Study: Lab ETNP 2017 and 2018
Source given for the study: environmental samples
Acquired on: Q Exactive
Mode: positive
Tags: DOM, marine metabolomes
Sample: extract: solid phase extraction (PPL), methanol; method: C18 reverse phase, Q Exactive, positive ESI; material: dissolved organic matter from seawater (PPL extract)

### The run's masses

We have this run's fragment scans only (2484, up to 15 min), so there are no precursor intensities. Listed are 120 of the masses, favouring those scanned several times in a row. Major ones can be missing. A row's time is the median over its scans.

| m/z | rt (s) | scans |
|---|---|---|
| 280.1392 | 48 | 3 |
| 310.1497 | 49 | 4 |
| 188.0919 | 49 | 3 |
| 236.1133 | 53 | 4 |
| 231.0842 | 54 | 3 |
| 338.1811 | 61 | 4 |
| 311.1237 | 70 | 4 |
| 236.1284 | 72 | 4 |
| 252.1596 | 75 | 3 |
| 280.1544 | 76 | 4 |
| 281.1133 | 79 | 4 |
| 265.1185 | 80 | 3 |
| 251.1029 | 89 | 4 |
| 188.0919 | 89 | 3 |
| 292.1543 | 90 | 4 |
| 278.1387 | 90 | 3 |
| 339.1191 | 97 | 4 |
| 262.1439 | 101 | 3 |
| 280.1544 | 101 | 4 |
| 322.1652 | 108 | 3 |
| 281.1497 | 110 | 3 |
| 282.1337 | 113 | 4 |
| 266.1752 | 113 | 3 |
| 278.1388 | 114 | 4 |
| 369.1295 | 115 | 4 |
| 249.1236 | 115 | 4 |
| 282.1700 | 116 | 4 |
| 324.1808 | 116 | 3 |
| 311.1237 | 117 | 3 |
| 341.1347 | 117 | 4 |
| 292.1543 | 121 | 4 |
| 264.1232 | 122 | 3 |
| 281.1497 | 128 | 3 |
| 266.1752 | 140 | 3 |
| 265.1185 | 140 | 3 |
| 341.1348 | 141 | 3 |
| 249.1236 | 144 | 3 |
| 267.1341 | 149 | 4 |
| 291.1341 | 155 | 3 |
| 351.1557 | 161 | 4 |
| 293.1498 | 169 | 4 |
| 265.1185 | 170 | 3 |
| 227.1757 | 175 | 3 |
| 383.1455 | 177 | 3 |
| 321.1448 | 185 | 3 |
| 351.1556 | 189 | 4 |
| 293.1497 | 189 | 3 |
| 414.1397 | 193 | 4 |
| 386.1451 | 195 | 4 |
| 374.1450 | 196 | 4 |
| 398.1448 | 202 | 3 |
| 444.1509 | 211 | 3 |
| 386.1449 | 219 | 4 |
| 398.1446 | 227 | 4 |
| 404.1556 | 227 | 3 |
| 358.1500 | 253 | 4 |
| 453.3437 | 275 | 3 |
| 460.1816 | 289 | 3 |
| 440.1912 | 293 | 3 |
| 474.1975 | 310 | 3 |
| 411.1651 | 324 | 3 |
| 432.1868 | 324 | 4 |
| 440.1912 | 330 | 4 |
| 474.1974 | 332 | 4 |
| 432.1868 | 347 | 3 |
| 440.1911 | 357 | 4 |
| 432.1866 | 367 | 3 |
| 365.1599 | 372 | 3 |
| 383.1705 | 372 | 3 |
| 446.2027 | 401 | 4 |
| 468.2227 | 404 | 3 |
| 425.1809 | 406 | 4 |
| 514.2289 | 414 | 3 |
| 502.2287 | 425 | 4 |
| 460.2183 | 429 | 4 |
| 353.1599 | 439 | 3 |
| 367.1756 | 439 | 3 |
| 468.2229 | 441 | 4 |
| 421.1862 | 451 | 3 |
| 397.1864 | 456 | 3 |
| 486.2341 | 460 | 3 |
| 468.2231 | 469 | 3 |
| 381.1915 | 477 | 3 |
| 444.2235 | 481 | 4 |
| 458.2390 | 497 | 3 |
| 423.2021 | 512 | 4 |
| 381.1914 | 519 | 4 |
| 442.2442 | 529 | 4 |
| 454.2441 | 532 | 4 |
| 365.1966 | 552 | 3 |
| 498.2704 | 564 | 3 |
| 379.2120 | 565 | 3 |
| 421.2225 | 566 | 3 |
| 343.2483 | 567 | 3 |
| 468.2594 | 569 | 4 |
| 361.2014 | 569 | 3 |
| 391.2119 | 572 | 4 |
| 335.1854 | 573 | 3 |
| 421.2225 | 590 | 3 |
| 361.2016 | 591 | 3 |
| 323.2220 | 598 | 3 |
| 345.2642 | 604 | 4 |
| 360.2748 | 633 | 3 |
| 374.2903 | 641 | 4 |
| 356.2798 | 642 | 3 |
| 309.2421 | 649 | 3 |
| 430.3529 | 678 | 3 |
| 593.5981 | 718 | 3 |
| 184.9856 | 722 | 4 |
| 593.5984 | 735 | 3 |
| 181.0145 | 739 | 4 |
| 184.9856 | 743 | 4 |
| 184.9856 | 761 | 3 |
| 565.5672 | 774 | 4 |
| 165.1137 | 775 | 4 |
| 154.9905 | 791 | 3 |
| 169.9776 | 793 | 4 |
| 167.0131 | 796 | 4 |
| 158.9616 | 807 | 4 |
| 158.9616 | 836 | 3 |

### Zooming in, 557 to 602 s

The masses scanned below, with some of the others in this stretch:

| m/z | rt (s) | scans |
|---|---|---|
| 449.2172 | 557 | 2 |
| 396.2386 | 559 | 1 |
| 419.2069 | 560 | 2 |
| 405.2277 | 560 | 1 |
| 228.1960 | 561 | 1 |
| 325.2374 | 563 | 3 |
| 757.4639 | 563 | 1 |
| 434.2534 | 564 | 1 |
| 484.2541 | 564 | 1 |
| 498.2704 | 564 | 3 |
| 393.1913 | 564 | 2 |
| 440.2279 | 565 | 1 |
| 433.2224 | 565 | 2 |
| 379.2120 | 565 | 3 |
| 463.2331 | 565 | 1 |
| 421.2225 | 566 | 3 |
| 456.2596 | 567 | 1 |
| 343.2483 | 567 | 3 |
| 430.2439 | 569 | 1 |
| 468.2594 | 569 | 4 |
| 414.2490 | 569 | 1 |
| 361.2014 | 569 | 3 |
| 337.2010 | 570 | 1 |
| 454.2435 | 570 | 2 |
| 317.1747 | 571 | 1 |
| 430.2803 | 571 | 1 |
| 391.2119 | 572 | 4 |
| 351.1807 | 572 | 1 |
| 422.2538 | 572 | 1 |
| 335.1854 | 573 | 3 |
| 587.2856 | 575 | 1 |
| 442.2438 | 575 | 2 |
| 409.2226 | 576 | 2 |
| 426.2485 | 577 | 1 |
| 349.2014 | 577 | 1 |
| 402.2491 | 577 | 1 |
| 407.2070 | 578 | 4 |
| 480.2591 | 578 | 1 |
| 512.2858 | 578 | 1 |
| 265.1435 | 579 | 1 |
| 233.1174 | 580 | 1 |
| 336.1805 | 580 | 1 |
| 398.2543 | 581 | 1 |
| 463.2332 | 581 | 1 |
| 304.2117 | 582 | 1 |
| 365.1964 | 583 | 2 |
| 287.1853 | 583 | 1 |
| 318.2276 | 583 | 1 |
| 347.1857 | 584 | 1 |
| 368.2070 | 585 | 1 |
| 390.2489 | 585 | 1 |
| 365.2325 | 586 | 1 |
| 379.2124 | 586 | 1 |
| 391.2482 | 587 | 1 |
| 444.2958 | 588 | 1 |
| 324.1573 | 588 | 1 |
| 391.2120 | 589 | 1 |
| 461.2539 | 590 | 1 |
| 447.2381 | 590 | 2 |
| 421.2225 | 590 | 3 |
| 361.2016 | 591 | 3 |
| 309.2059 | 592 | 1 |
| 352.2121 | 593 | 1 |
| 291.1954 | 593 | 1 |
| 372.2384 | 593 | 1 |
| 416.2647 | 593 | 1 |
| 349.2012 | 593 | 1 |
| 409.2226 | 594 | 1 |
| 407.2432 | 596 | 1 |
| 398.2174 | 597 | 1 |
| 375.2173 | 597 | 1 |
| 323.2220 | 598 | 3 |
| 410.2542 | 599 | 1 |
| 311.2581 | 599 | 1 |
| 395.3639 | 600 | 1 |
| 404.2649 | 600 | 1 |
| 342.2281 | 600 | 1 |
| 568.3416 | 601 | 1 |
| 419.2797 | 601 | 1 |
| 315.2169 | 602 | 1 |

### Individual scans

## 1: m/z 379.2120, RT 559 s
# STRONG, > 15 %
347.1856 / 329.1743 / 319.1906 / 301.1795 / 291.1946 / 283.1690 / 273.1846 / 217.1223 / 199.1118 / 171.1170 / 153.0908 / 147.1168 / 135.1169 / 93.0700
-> Likely formula C21H30O6 ([M+H]+, ion C21H31O6+). Estimated probability 0.80.
Assigned peaks: m/z 347.1856 C20H27O5+ (CH4O lost); m/z 329.1743 C20H25O4+; m/z 319.1906 C19H27O4+ (C2H4O2 lost); m/z 301.1795 C19H25O3+ (C2H6O3 lost); m/z 291.1946 C18H27O3+ (C3H4O3 lost); m/z 283.1690 C19H23O2+; m/z 273.1846 C18H25O2+; m/z 217.1223 C14H17O2+; m/z 199.1118 C14H15O+; m/z 171.1170 C13H15+; m/z 153.0908 C9H13O2+; m/z 147.1168 C11H15+; m/z 135.1169 C10H15+; m/z 93.0700 C7H9+

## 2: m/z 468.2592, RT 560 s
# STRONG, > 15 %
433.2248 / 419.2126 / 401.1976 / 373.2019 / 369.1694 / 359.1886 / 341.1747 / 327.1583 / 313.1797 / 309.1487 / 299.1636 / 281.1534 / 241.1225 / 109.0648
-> Likely formula C24H34O8 ([M+NH4]+, ion C24H38NO8+). Estimated probability 0.93.
Assigned peaks: m/z 401.1976 C23H29O6+; m/z 373.2019 C22H29O5+; m/z 369.1694 C22H25O5+; m/z 341.1747 C21H25O4+; m/z 241.1225 C16H17O2+; m/z 109.0648 C7H9O+

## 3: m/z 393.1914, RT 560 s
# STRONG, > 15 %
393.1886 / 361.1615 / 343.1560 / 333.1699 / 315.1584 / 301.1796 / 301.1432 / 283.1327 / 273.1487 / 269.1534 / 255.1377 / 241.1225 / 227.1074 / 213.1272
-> Likely formula C21H28O7 ([M+H]+, ion C21H29O7+). Estimated probability 0.85.
Assigned peaks: m/z 393.1886 C21H29O7+ precursor; m/z 333.1699 C19H25O5+ (C2H4O2 lost); m/z 315.1584 C19H23O4+ (C2H6O3 lost); m/z 301.1796 C19H25O3+ (C2H4O4 lost); m/z 301.1432 C18H21O4+ (C3H8O3 lost); m/z 283.1327 C18H19O3+; m/z 273.1487 C17H21O3+; m/z 269.1534 C18H21O2+; m/z 255.1377 C17H19O2+; m/z 241.1225 C16H17O2+; m/z 227.1074 C15H15O2+; m/z 213.1272 C15H17O+

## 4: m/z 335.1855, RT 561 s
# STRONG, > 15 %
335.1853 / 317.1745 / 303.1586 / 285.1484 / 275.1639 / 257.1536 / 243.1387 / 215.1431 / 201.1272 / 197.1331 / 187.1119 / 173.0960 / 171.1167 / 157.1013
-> Composition C19H27O5+; not identified further. Estimated probability 1.00.
Assigned peaks: m/z 335.1853 C19H27O5+ precursor; m/z 317.1745 C19H25O4+ (H2O lost); m/z 303.1586 C18H23O4+ (CH4O lost); m/z 285.1484 C18H21O3+; m/z 275.1639 C17H23O3+ (C2H4O2 lost); m/z 257.1536 C17H21O2+ (C2H6O3 lost); m/z 243.1387 C16H19O2+ (C3H8O3 lost); m/z 215.1431 C15H19O+; m/z 201.1272 C14H17O+; m/z 197.1331 C15H17+; m/z 187.1119 C13H15O+; m/z 173.0960 C12H13O+; m/z 171.1167 C13H15+; m/z 157.1013 C12H13+

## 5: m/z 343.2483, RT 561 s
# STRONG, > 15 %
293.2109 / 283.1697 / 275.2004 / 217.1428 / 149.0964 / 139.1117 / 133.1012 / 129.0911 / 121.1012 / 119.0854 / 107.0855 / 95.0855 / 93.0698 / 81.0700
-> Likely formula C19H34O5 ([M+H]+, ion C19H35O5+). Estimated probability 0.81.
Assigned peaks: m/z 293.2109 C18H29O3+; m/z 275.2004 C18H27O2+; m/z 217.1428 C11H21O4+; m/z 149.0964 C10H13O+; m/z 139.1117 C9H15O+; m/z 133.1012 C10H13+; m/z 129.0911 C7H13O2+; m/z 121.1012 C9H13+; m/z 119.0854 C9H11+; m/z 107.0855 C8H11+; m/z 95.0855 C7H11+; m/z 93.0698 C7H9+; m/z 81.0700 C6H9+

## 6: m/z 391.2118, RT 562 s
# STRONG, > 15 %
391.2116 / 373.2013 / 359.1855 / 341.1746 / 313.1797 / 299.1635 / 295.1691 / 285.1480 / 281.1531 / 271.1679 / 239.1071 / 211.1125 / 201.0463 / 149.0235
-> Likely formula C22H30O6 ([M+H]+, ion C22H31O6+). Estimated probability 0.77.
Assigned peaks: m/z 391.2116 C22H31O6+ precursor; m/z 373.2013 C22H29O5+ (H2O lost); m/z 359.1855 C21H27O5+ (CH4O lost); m/z 341.1746 C21H25O4+; m/z 313.1797 C20H25O3+ (C2H6O3 lost); m/z 299.1635 C19H23O3+ (C3H8O3 lost); m/z 295.1691 C20H23O2+; m/z 285.1480 C18H21O3+; m/z 281.1531 C19H21O2+; m/z 211.1125 C15H15O+; m/z 149.0235 C8H5O3+

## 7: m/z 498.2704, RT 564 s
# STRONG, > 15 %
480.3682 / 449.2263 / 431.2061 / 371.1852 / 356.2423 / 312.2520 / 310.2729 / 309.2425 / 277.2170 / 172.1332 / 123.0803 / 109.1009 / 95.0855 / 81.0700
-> Ion formula probably C25H40NO9+. Estimated probability 0.54.
Assigned peaks: m/z 431.2061 C24H31O7+; m/z 371.1852 C22H27O5+; m/z 356.2423 C19H34NO5+; m/z 312.2520 C18H34NO3+; m/z 310.2729 C19H36NO2+; m/z 309.2425 C19H33O3+; m/z 277.2170 C18H29O2+; m/z 172.1332 C9H18NO2+; m/z 123.0803 C8H11O+; m/z 109.1009 C8H13+; m/z 95.0855 C7H11+; m/z 81.0700 C6H9+

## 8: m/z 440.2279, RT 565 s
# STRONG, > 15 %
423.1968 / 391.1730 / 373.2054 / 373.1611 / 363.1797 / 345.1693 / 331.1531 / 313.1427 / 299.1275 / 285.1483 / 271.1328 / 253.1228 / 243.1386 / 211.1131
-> Likely formula C22H30O8 ([M+NH4]+, ion C22H34NO8+). Estimated probability 0.96.
Assigned peaks: m/z 363.1797 C20H27O6+ (C2H7NO2 lost); m/z 345.1693 C20H25O5+; m/z 331.1531 C19H23O5+; m/z 313.1427 C19H21O4+; m/z 243.1386 C16H19O2+

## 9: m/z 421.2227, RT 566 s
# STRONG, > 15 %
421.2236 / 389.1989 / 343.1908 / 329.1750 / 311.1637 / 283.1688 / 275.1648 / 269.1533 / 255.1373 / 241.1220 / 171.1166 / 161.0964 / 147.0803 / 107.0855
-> Composition C23H33O7+; not identified further. Estimated probability 0.99. Class: Prenol lipids.
Assigned peaks: m/z 421.2236 C23H33O7+ precursor; m/z 343.1908 C21H27O4+ (C2H6O3 lost); m/z 329.1750 C20H25O4+ (C3H8O3 lost); m/z 311.1637 C20H23O3+; m/z 283.1688 C19H23O2+; m/z 275.1648 C17H23O3+; m/z 269.1533 C18H21O2+; m/z 255.1373 C17H19O2+; m/z 241.1220 C16H17O2+; m/z 171.1166 C13H15+; m/z 161.0964 C11H13O+; m/z 147.0803 C10H11O+; m/z 107.0855 C8H11+

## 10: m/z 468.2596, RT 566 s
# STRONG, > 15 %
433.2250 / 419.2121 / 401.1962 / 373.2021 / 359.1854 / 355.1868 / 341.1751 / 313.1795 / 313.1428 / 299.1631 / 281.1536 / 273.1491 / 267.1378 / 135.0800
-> Likely formula C24H34O8 ([M+NH4]+, ion C24H38NO8+). Estimated probability 0.95.
Assigned peaks: m/z 401.1962 C23H29O6+; m/z 373.2021 C22H29O5+; m/z 359.1854 C21H27O5+; m/z 341.1751 C21H25O4+; m/z 273.1491 C17H21O3+; m/z 135.0800 C9H11O+

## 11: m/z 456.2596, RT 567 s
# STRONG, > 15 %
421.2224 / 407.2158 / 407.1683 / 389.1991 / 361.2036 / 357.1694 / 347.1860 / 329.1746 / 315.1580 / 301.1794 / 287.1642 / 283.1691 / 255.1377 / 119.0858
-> Composition C23H38NO8+; not identified further. This scan alone may not settle the call.

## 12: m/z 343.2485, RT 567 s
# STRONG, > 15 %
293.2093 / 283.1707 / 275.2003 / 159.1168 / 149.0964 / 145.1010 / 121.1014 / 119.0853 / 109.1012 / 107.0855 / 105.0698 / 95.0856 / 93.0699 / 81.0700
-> Likely formula C19H34O5 ([M+H]+, ion C19H35O5+). Estimated probability 0.79.
Assigned peaks: m/z 275.2003 C18H27O2+; m/z 159.1168 C12H15+; m/z 149.0964 C10H13O+; m/z 145.1010 C11H13+; m/z 121.1014 C9H13+; m/z 119.0853 C9H11+; m/z 109.1012 C8H13+; m/z 107.0855 C8H11+; m/z 105.0698 C8H9+; m/z 95.0856 C7H11+; m/z 93.0699 C7H9+; m/z 81.0700 C6H9+

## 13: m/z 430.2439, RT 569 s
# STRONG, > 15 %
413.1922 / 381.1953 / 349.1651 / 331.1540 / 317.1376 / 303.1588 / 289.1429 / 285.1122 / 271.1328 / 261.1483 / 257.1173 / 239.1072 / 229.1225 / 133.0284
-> Likely formula C21H32O8 ([M+NH4]+, ion C21H36NO8+). Estimated probability 0.96.
Assigned peaks: m/z 349.1651 C19H25O6+; m/z 331.1540 C19H23O5+; m/z 317.1376 C18H21O5+; m/z 303.1588 C18H23O4+; m/z 229.1225 C15H17O2+; m/z 133.0284 C8H5O2+

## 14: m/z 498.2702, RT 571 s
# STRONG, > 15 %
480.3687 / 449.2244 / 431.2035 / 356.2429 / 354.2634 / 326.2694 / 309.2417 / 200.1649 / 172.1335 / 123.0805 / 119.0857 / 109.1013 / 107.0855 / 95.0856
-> Ion formula probably C25H40NO9+. Estimated probability 0.60.
Assigned peaks: m/z 356.2429 C19H34NO5+; m/z 354.2634 C20H36NO4+; m/z 326.2694 C19H36NO3+; m/z 309.2417 C19H33O3+; m/z 200.1649 C11H22NO2+; m/z 172.1335 C9H18NO2+; m/z 123.0805 C8H11O+; m/z 119.0857 C9H11+; m/z 109.1013 C8H13+; m/z 107.0855 C8H11+; m/z 95.0856 C7H11+

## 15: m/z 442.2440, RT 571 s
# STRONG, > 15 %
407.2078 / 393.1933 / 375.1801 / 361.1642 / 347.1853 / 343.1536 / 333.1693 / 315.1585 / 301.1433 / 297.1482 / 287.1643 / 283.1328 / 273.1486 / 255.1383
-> Likely formula C22H32O8 ([M+NH4]+, ion C22H36NO8+). Estimated probability 0.94.
Assigned peaks: m/z 407.2078 C22H31O7+ (H2O + NH3 lost); m/z 375.1801 C21H27O6+; m/z 361.1642 C20H25O6+; m/z 347.1853 C20H27O5+; m/z 343.1536 C20H23O5+; m/z 333.1693 C19H25O5+; m/z 315.1585 C19H23O4+; m/z 297.1482 C19H21O3+

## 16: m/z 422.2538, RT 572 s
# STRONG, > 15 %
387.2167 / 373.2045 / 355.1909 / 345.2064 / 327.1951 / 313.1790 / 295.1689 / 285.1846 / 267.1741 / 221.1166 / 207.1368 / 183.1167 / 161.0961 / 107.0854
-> Likely formula C23H32O6 ([M+NH4]+, ion C23H36NO6+). Estimated probability 0.98.
Assigned peaks: m/z 387.2167 C23H31O5+ (H2O + NH3 lost); m/z 355.1909 C22H27O4+; m/z 345.2064 C21H29O4+ (C2H7NO2 lost); m/z 327.1951 C21H27O3+; m/z 313.1790 C20H25O3+; m/z 295.1689 C20H23O2+; m/z 285.1846 C19H25O2+; m/z 221.1166 C13H17O3+; m/z 183.1167 C14H15+; m/z 161.0961 C11H13O+; m/z 107.0854 C8H11+

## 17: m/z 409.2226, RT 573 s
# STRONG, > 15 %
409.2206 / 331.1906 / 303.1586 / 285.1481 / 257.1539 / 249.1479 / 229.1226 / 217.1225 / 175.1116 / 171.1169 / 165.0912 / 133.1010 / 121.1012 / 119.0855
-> Likely formula C22H32O7 ([M+H]+, ion C22H33O7+). Estimated probability 0.85.
Assigned peaks: m/z 409.2206 C22H33O7+ precursor; m/z 331.1906 C20H27O4+ (C2H6O3 lost); m/z 303.1586 C18H23O4+; m/z 257.1539 C17H21O2+; m/z 249.1479 C15H21O3+; m/z 229.1226 C15H17O2+; m/z 217.1225 C14H17O2+; m/z 175.1116 C12H15O+; m/z 171.1169 C13H15+; m/z 165.0912 C10H13O2+; m/z 133.1010 C10H13+; m/z 121.1012 C9H13+; m/z 119.0855 C9H11+

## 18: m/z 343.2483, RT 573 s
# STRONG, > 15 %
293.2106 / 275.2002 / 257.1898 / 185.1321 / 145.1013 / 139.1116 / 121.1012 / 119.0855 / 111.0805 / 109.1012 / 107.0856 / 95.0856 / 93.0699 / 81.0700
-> Likely formula C19H34O5 ([M+H]+, ion C19H35O5+). Estimated probability 0.83.
Assigned peaks: m/z 293.2106 C18H29O3+; m/z 275.2002 C18H27O2+; m/z 257.1898 C18H25O+; m/z 185.1321 C14H17+; m/z 145.1013 C11H13+; m/z 139.1116 C9H15O+; m/z 121.1012 C9H13+; m/z 119.0855 C9H11+; m/z 111.0805 C7H11O+; m/z 109.1012 C8H13+; m/z 107.0856 C8H11+; m/z 95.0856 C7H11+; m/z 93.0699 C7H9+; m/z 81.0700 C6H9+

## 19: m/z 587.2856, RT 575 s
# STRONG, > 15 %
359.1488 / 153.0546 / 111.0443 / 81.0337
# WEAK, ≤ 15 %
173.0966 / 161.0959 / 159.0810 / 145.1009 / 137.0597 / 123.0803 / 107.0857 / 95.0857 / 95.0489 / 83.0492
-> Composition C32H43O10+; not identified further. Estimated probability 0.99.
Assigned peaks: m/z 359.1488 C20H23O6+; m/z 173.0966 C12H13O+; m/z 161.0959 C11H13O+; m/z 159.0810 C11H11O+; m/z 153.0546 C8H9O3+; m/z 145.1009 C11H13+; m/z 137.0597 C8H9O2+; m/z 123.0803 C8H11O+; m/z 111.0443 C6H7O2+; m/z 107.0857 C8H11+; m/z 95.0857 C7H11+; m/z 95.0489 C6H7O+; m/z 83.0492 C5H7O+; m/z 81.0337 C5H5O+

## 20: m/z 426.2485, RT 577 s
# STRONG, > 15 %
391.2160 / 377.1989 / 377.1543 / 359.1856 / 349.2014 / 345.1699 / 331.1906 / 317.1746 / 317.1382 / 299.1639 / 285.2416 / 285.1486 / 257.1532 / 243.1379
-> Comes out with scan 17, and together they fit one molecule, C22H32O7, as [M+H]+ there and [M+NH4]+ here. The ion is then C22H36NO7+.
Assigned peaks: m/z 359.1856 C21H27O5+; m/z 349.2014 C20H29O5+ (C2H7NO2 lost); m/z 345.1699 C20H25O5+; m/z 331.1906 C20H27O4+; m/z 317.1746 C19H25O4+; m/z 299.1639 C19H23O3+; m/z 285.2416 C17H33O3+

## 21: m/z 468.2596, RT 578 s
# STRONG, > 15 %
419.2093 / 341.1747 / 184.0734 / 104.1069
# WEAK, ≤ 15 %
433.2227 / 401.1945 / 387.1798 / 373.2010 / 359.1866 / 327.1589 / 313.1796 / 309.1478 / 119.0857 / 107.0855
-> Mass differences fit H2O + NH3 to 433.2227. Low-mass fragments fit 119.0857 C9H11+, 107.0855 C8H11+, 104.1069 C5H14NO+. Often a marker: 104.1069 (choline); isomers are possible. No formula scored well. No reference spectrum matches.

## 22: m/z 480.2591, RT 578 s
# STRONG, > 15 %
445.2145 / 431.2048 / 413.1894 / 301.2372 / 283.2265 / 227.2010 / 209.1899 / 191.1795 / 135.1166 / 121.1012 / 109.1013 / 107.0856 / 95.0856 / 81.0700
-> Likely formula C25H34O8 ([M+NH4]+, ion C25H38NO8+). Estimated probability 0.98.
Assigned peaks: m/z 431.2048 C24H31O7+; m/z 301.2372 C17H33O4+; m/z 283.2265 C17H31O3+; m/z 227.2010 C14H27O2+; m/z 209.1899 C14H25O+; m/z 191.1795 C14H23+; m/z 135.1166 C10H15+; m/z 121.1012 C9H13+; m/z 109.1013 C8H13+; m/z 107.0856 C8H11+; m/z 95.0856 C7H11+; m/z 81.0700 C6H9+

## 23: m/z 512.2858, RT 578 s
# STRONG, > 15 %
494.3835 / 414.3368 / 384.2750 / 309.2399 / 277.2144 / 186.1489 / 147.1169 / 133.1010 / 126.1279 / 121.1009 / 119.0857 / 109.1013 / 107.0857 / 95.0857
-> Ion formula probably C26H42NO9+. Estimated probability 0.57.
Assigned peaks: m/z 384.2750 C21H38NO5+; m/z 186.1489 C10H20NO2+; m/z 147.1169 C11H15+; m/z 133.1010 C10H13+; m/z 121.1009 C9H13+; m/z 119.0857 C9H11+; m/z 109.1013 C8H13+; m/z 107.0857 C8H11+; m/z 95.0857 C7H11+

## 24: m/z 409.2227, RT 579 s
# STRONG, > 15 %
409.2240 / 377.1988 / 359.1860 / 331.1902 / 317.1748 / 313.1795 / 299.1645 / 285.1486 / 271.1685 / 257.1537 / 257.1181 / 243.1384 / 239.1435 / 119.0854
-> Probably not a sample metabolite as such: calcium adduct ion, CaC16H37N2O7+. Estimated probability 0.57.

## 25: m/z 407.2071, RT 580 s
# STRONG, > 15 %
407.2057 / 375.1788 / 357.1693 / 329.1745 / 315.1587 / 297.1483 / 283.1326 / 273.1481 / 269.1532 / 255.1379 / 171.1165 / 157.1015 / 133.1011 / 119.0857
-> Likely formula C22H30O7 ([M+H]+, ion C22H31O7+). Estimated probability 0.83.
Assigned peaks: m/z 407.2057 C22H31O7+ precursor; m/z 375.1788 C21H27O6+ (CH4O lost); m/z 357.1693 C21H25O5+; m/z 329.1745 C20H25O4+ (C2H6O3 lost); m/z 315.1587 C19H23O4+ (C3H8O3 lost); m/z 297.1483 C19H21O3+; m/z 273.1481 C17H21O3+; m/z 269.1532 C18H21O2+; m/z 255.1379 C17H19O2+; m/z 171.1165 C13H15+; m/z 157.1015 C12H13+; m/z 133.1011 C10H13+; m/z 119.0857 C9H11+

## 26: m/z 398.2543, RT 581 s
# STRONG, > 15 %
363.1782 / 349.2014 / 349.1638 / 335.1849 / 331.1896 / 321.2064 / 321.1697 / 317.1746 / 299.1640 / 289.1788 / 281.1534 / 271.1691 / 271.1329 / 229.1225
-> Likely formula C21H32O6 ([M+NH4]+, ion C21H36NO6+). Estimated probability 0.93.
Assigned peaks: m/z 349.2014 C20H29O5+; m/z 335.1849 C19H27O5+; m/z 331.1896 C20H27O4+; m/z 321.2064 C19H29O4+ (C2H7NO2 lost); m/z 321.1697 C18H25O5+; m/z 317.1746 C19H25O4+; m/z 299.1640 C19H23O3+; m/z 289.1788 C18H25O3+; m/z 281.1534 C19H21O2+; m/z 271.1691 C18H23O2+

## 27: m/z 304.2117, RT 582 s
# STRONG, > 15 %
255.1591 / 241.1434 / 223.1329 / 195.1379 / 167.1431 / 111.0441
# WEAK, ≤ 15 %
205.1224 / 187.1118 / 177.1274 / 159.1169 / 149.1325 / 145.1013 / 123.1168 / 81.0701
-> Likely formula C15H26O5 ([M+NH4]+, ion C15H30NO5+). Estimated probability 0.98.
Assigned peaks: m/z 255.1591 C14H23O4+; m/z 241.1434 C13H21O4+; m/z 223.1329 C13H19O3+; m/z 205.1224 C13H17O2+; m/z 195.1379 C12H19O2+; m/z 187.1118 C13H15O+; m/z 177.1274 C12H17O+; m/z 167.1431 C11H19O+; m/z 159.1169 C12H15+; m/z 149.1325 C11H17+; m/z 145.1013 C11H13+; m/z 123.1168 C9H15+; m/z 111.0441 C6H7O2+; m/z 81.0701 C6H9+

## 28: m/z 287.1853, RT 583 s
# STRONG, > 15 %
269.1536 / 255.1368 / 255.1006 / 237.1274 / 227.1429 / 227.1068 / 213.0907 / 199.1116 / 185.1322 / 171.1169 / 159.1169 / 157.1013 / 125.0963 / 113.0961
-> Likely formula C15H26O5 ([M+H]+, ion C15H27O5+). This scan alone may not settle the call. Estimated probability 0.92.
Assigned peaks: m/z 199.1116 C14H15O+; m/z 185.1322 C14H17+; m/z 171.1169 C13H15+; m/z 159.1169 C12H15+; m/z 157.1013 C12H13+; m/z 125.0963 C8H13O+; m/z 113.0961 C7H13O+

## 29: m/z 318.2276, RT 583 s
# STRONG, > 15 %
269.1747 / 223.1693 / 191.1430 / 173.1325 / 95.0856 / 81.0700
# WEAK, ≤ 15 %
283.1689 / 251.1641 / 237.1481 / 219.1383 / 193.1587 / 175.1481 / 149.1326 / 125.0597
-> Composition C16H32NO5+; not identified further. Estimated probability 1.00.
Assigned peaks: m/z 269.1747 C15H25O4+; m/z 251.1641 C15H23O3+; m/z 237.1481 C14H21O3+; m/z 223.1693 C14H23O2+; m/z 219.1383 C14H19O2+; m/z 193.1587 C13H21O+; m/z 191.1430 C13H19O+; m/z 175.1481 C13H19+; m/z 173.1325 C13H17+; m/z 149.1326 C11H17+; m/z 125.0597 C7H9O2+; m/z 95.0856 C7H11+; m/z 81.0700 C6H9+

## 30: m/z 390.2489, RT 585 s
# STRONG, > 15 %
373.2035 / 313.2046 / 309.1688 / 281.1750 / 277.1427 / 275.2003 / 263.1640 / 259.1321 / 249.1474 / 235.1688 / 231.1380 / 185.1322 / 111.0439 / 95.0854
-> Ion formula probably C19H36NO7+. Estimated probability 0.54.
Assigned peaks: m/z 309.1688 C17H25O5+; m/z 281.1750 C16H25O4+; m/z 277.1427 C16H21O4+; m/z 275.2003 C18H27O2+; m/z 263.1640 C16H23O3+; m/z 259.1321 C16H19O3+; m/z 185.1322 C14H17+; m/z 111.0439 C6H7O2+; m/z 95.0854 C7H11+
Ranked candidates for C19H32O7 [M+NH4]+: CC1=CC(=O)CC(C)(C)C1CCC(C)OC1OC(CO)C(O)C(O)C1O: 0.10; CC(=O)C=CC1C(C)CC(OC2OC(CO)C(O)C(O)C2O)CC1(C)C: 0.04; CC(=O)OC1CCC(C)C(C(C)CC=O)OC(=O)CC(O)CCC1(C)O: 0.03; something else: 0.83

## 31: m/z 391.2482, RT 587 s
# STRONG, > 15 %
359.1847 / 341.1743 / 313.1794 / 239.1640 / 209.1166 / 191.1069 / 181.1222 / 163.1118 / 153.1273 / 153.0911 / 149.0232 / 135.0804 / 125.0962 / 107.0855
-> Composition C23H35O5+; not identified further. Estimated probability 0.95.
Assigned peaks: m/z 313.1794 C20H25O3+; m/z 239.1640 C14H23O3+; m/z 209.1166 C12H17O3+; m/z 191.1069 C12H15O2+; m/z 181.1222 C11H17O2+; m/z 163.1118 C11H15O+; m/z 153.1273 C10H17O+; m/z 153.0911 C9H13O2+; m/z 149.0232 C8H5O3+; m/z 135.0804 C9H11O+; m/z 125.0962 C8H13O+; m/z 107.0855 C8H11+

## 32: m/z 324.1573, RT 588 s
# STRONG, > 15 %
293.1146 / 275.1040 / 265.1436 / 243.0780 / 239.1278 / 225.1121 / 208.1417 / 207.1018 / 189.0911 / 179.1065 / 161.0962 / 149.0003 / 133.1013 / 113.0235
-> Ion formula probably C18H23NNaO3+. Estimated probability 0.66.
Assigned peaks: m/z 293.1146 C17H18NaO3+ (CH5N lost); m/z 265.1436 C16H20NNaO+•; m/z 239.1278 C14H18NNaO+•; m/z 225.1121 C13H16NNaO+•; m/z 207.1018 C12H15O3+; m/z 189.0911 C12H13O2+; m/z 179.1065 C11H15O2+; m/z 161.0962 C11H13O+; m/z 133.1013 C10H13+; m/z 113.0235 C5H5O3+

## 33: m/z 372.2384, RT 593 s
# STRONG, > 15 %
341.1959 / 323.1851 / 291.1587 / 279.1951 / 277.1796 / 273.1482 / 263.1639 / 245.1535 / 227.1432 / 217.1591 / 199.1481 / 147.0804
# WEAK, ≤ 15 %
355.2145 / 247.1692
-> Composition C19H34NO6+; not identified further. Estimated probability 0.99.
Assigned peaks: m/z 341.1959 C18H29O6+ (CH5N lost); m/z 323.1851 C18H27O5+; m/z 291.1587 C17H23O4+; m/z 279.1951 C17H27O3+ (C2H7NO3 lost); m/z 277.1796 C17H25O3+; m/z 273.1482 C17H21O3+; m/z 263.1639 C16H23O3+; m/z 247.1692 C16H23O2+; m/z 245.1535 C16H21O2+; m/z 227.1432 C16H19O+; m/z 199.1481 C15H19+; m/z 147.0804 C10H11O+

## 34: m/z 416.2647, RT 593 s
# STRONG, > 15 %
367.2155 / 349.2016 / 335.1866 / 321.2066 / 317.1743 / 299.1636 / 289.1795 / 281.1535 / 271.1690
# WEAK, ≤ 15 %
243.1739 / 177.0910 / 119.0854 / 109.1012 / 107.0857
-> Likely formula C21H34O7 ([M+NH4]+, ion C21H38NO7+). Estimated probability 0.98.
Assigned peaks: m/z 349.2016 C20H29O5+; m/z 335.1866 C19H27O5+; m/z 321.2066 C19H29O4+; m/z 317.1743 C19H25O4+; m/z 299.1636 C19H23O3+; m/z 289.1795 C18H25O3+; m/z 271.1690 C18H23O2+; m/z 177.0910 C11H13O2+; m/z 119.0854 C9H11+; m/z 109.1012 C8H13+; m/z 107.0857 C8H11+

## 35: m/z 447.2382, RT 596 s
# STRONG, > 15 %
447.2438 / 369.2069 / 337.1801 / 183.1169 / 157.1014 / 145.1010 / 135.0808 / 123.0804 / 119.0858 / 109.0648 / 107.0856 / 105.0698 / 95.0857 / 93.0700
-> Likely formula C25H34O7 ([M+H]+, ion C25H35O7+). Estimated probability 0.83.
Assigned peaks: m/z 369.2069 C23H29O4+ (C2H6O3 lost); m/z 337.1801 C22H25O3+; m/z 183.1169 C14H15+; m/z 157.1014 C12H13+; m/z 145.1010 C11H13+; m/z 135.0808 C9H11O+; m/z 123.0804 C8H11O+; m/z 119.0858 C9H11+; m/z 109.0648 C7H9O+; m/z 107.0856 C8H11+; m/z 105.0698 C8H9+; m/z 95.0857 C7H11+; m/z 93.0700 C7H9+
Ranked candidates for C25H34O7 [M+H]+: Atranone B, COC1=C(C(C)C)C2CC=C(C)C3OC(C)(O)C4C(=O)OC(=C(C)CCC2(C)OC1=O)C34: 0.20; C=C1C2CCC3(C)C(C(C)=O)OC(=O)CC13OC1CC(=O)C(C)(C)C(CC(=O)OC)C12C: 0.10; Atranone U, COC1(C)OC2C(C)=CCC3=C(C(C)C)C(O)C(=O)OC3(C)CCC(C)=C3OC(=O)C1C32: 0.07; something else: 0.63

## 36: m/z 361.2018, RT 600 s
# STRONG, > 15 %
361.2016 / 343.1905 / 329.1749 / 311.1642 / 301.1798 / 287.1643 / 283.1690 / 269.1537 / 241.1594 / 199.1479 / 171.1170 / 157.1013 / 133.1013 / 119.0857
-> Composition C21H29O5+; not identified further. Estimated probability 1.00.
Assigned peaks: m/z 361.2016 C21H29O5+ precursor; m/z 343.1905 C21H27O4+ (H2O lost); m/z 329.1749 C20H25O4+ (CH4O lost); m/z 311.1642 C20H23O3+; m/z 301.1798 C19H25O3+ (C2H4O2 lost); m/z 287.1643 C18H23O3+ (C3H6O2 lost); m/z 283.1690 C19H23O2+ (C2H6O3 lost); m/z 269.1537 C18H21O2+ (C3H8O3 lost); m/z 241.1594 C17H21O+; m/z 199.1479 C15H19+; m/z 171.1170 C13H15+; m/z 157.1013 C12H13+; m/z 133.1013 C10H13+; m/z 119.0857 C9H11+

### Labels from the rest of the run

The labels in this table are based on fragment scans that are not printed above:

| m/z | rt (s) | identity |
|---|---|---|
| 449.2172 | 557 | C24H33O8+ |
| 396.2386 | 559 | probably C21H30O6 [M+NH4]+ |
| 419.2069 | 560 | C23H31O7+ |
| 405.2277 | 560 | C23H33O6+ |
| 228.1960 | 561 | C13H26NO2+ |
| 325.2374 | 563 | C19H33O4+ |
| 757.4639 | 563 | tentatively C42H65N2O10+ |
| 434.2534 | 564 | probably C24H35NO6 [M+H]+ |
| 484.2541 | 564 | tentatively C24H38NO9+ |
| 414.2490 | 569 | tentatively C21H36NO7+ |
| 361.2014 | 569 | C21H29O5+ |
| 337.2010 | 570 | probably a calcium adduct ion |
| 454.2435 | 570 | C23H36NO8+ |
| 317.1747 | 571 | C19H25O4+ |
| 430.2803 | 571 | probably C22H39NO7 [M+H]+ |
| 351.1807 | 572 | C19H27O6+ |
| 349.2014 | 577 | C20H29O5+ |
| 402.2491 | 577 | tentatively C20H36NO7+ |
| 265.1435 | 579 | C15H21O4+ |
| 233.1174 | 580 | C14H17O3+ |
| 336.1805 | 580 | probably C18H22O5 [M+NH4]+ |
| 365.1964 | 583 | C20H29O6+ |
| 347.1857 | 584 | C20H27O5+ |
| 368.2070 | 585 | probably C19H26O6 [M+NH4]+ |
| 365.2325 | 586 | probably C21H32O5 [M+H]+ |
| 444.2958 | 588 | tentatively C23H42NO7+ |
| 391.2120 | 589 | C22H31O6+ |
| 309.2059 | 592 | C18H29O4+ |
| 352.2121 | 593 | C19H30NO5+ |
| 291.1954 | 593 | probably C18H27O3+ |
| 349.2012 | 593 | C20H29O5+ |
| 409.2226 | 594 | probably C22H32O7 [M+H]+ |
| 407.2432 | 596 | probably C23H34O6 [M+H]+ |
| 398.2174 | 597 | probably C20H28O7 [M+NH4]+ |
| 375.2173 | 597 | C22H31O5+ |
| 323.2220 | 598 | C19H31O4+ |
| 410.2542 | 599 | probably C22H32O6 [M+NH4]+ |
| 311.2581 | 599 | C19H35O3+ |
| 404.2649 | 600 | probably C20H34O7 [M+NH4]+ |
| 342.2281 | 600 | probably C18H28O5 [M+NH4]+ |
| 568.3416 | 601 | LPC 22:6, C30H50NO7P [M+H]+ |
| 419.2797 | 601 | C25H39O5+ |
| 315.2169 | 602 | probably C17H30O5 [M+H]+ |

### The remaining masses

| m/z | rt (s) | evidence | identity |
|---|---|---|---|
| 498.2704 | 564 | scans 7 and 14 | tentatively C25H40NO9+ |
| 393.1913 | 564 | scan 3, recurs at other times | probably C21H28O7 [M+H]+ (perhaps background, or a peak's tail) |
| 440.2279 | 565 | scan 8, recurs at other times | probably C22H30O8 [M+NH4]+ (perhaps background, or a peak's tail) |
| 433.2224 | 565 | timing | probably [M+H-H2O]+ of the molecule that gives 468.2594 (C24H34O8) |
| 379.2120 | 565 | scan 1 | probably C21H30O6 [M+H]+ |
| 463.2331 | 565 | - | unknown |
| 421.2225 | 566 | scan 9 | C23H33O7+ |
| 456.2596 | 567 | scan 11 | probably C23H38NO8+ |
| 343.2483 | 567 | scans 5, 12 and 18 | probably C19H34O5 [M+H]+ |
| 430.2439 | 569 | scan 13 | probably C21H32O8 [M+NH4]+ |
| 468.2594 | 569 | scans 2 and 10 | probably C24H34O8 [M+NH4]+ |
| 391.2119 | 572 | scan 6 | probably C22H30O6 [M+H]+ |
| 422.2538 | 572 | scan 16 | probably C23H32O6 [M+NH4]+ |
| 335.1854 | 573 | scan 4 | C19H27O5+ |
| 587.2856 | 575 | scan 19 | C32H43O10+ |
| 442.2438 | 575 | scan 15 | probably C22H32O8 [M+NH4]+ |
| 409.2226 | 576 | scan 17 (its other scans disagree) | probably C22H32O7 [M+H]+ |
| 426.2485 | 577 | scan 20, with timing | probably [M+NH4]+ of the molecule that gives 409.2226 (C22H32O7) |
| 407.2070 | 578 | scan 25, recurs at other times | probably C22H30O7 [M+H]+ (perhaps background, or a peak's tail) |
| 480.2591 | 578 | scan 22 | probably C25H34O8 [M+NH4]+ |
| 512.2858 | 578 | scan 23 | tentatively C26H42NO9+ |
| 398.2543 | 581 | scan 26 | probably C21H32O6 [M+NH4]+ |
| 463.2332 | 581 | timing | probably [M+H]+ of the molecule that gives 480.2591 (C25H34O8) |
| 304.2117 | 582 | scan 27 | probably C15H26O5 [M+NH4]+ |
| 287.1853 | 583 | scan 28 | probably C15H26O5 [M+H]+ |
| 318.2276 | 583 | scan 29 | C16H32NO5+ |
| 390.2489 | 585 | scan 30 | tentatively C19H36NO7+ |
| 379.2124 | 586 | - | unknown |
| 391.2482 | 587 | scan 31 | C23H35O5+ |
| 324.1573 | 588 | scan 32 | tentatively C18H23NNaO3+ |
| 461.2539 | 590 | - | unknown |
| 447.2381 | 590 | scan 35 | probably C25H34O7 [M+H]+ |
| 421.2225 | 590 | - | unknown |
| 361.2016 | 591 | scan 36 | C21H29O5+ |
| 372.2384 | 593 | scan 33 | C19H34NO6+ |
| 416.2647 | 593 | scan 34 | probably C21H34O7 [M+NH4]+ |
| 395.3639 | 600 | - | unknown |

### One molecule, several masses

- At 569 s, 2 masses probably come from one molecule, C24H34O8: 468.2594 [M+NH4]+ and 433.2224 [M+H-H2O]+.
- At 576 s, 2 masses probably come from one molecule, C22H32O7: 409.2226 [M+H]+ and 426.2485 [M+NH4]+.
- At 578 s, 2 masses probably come from one molecule, C25H34O8: 480.2591 [M+NH4]+ and 463.2332 [M+H]+.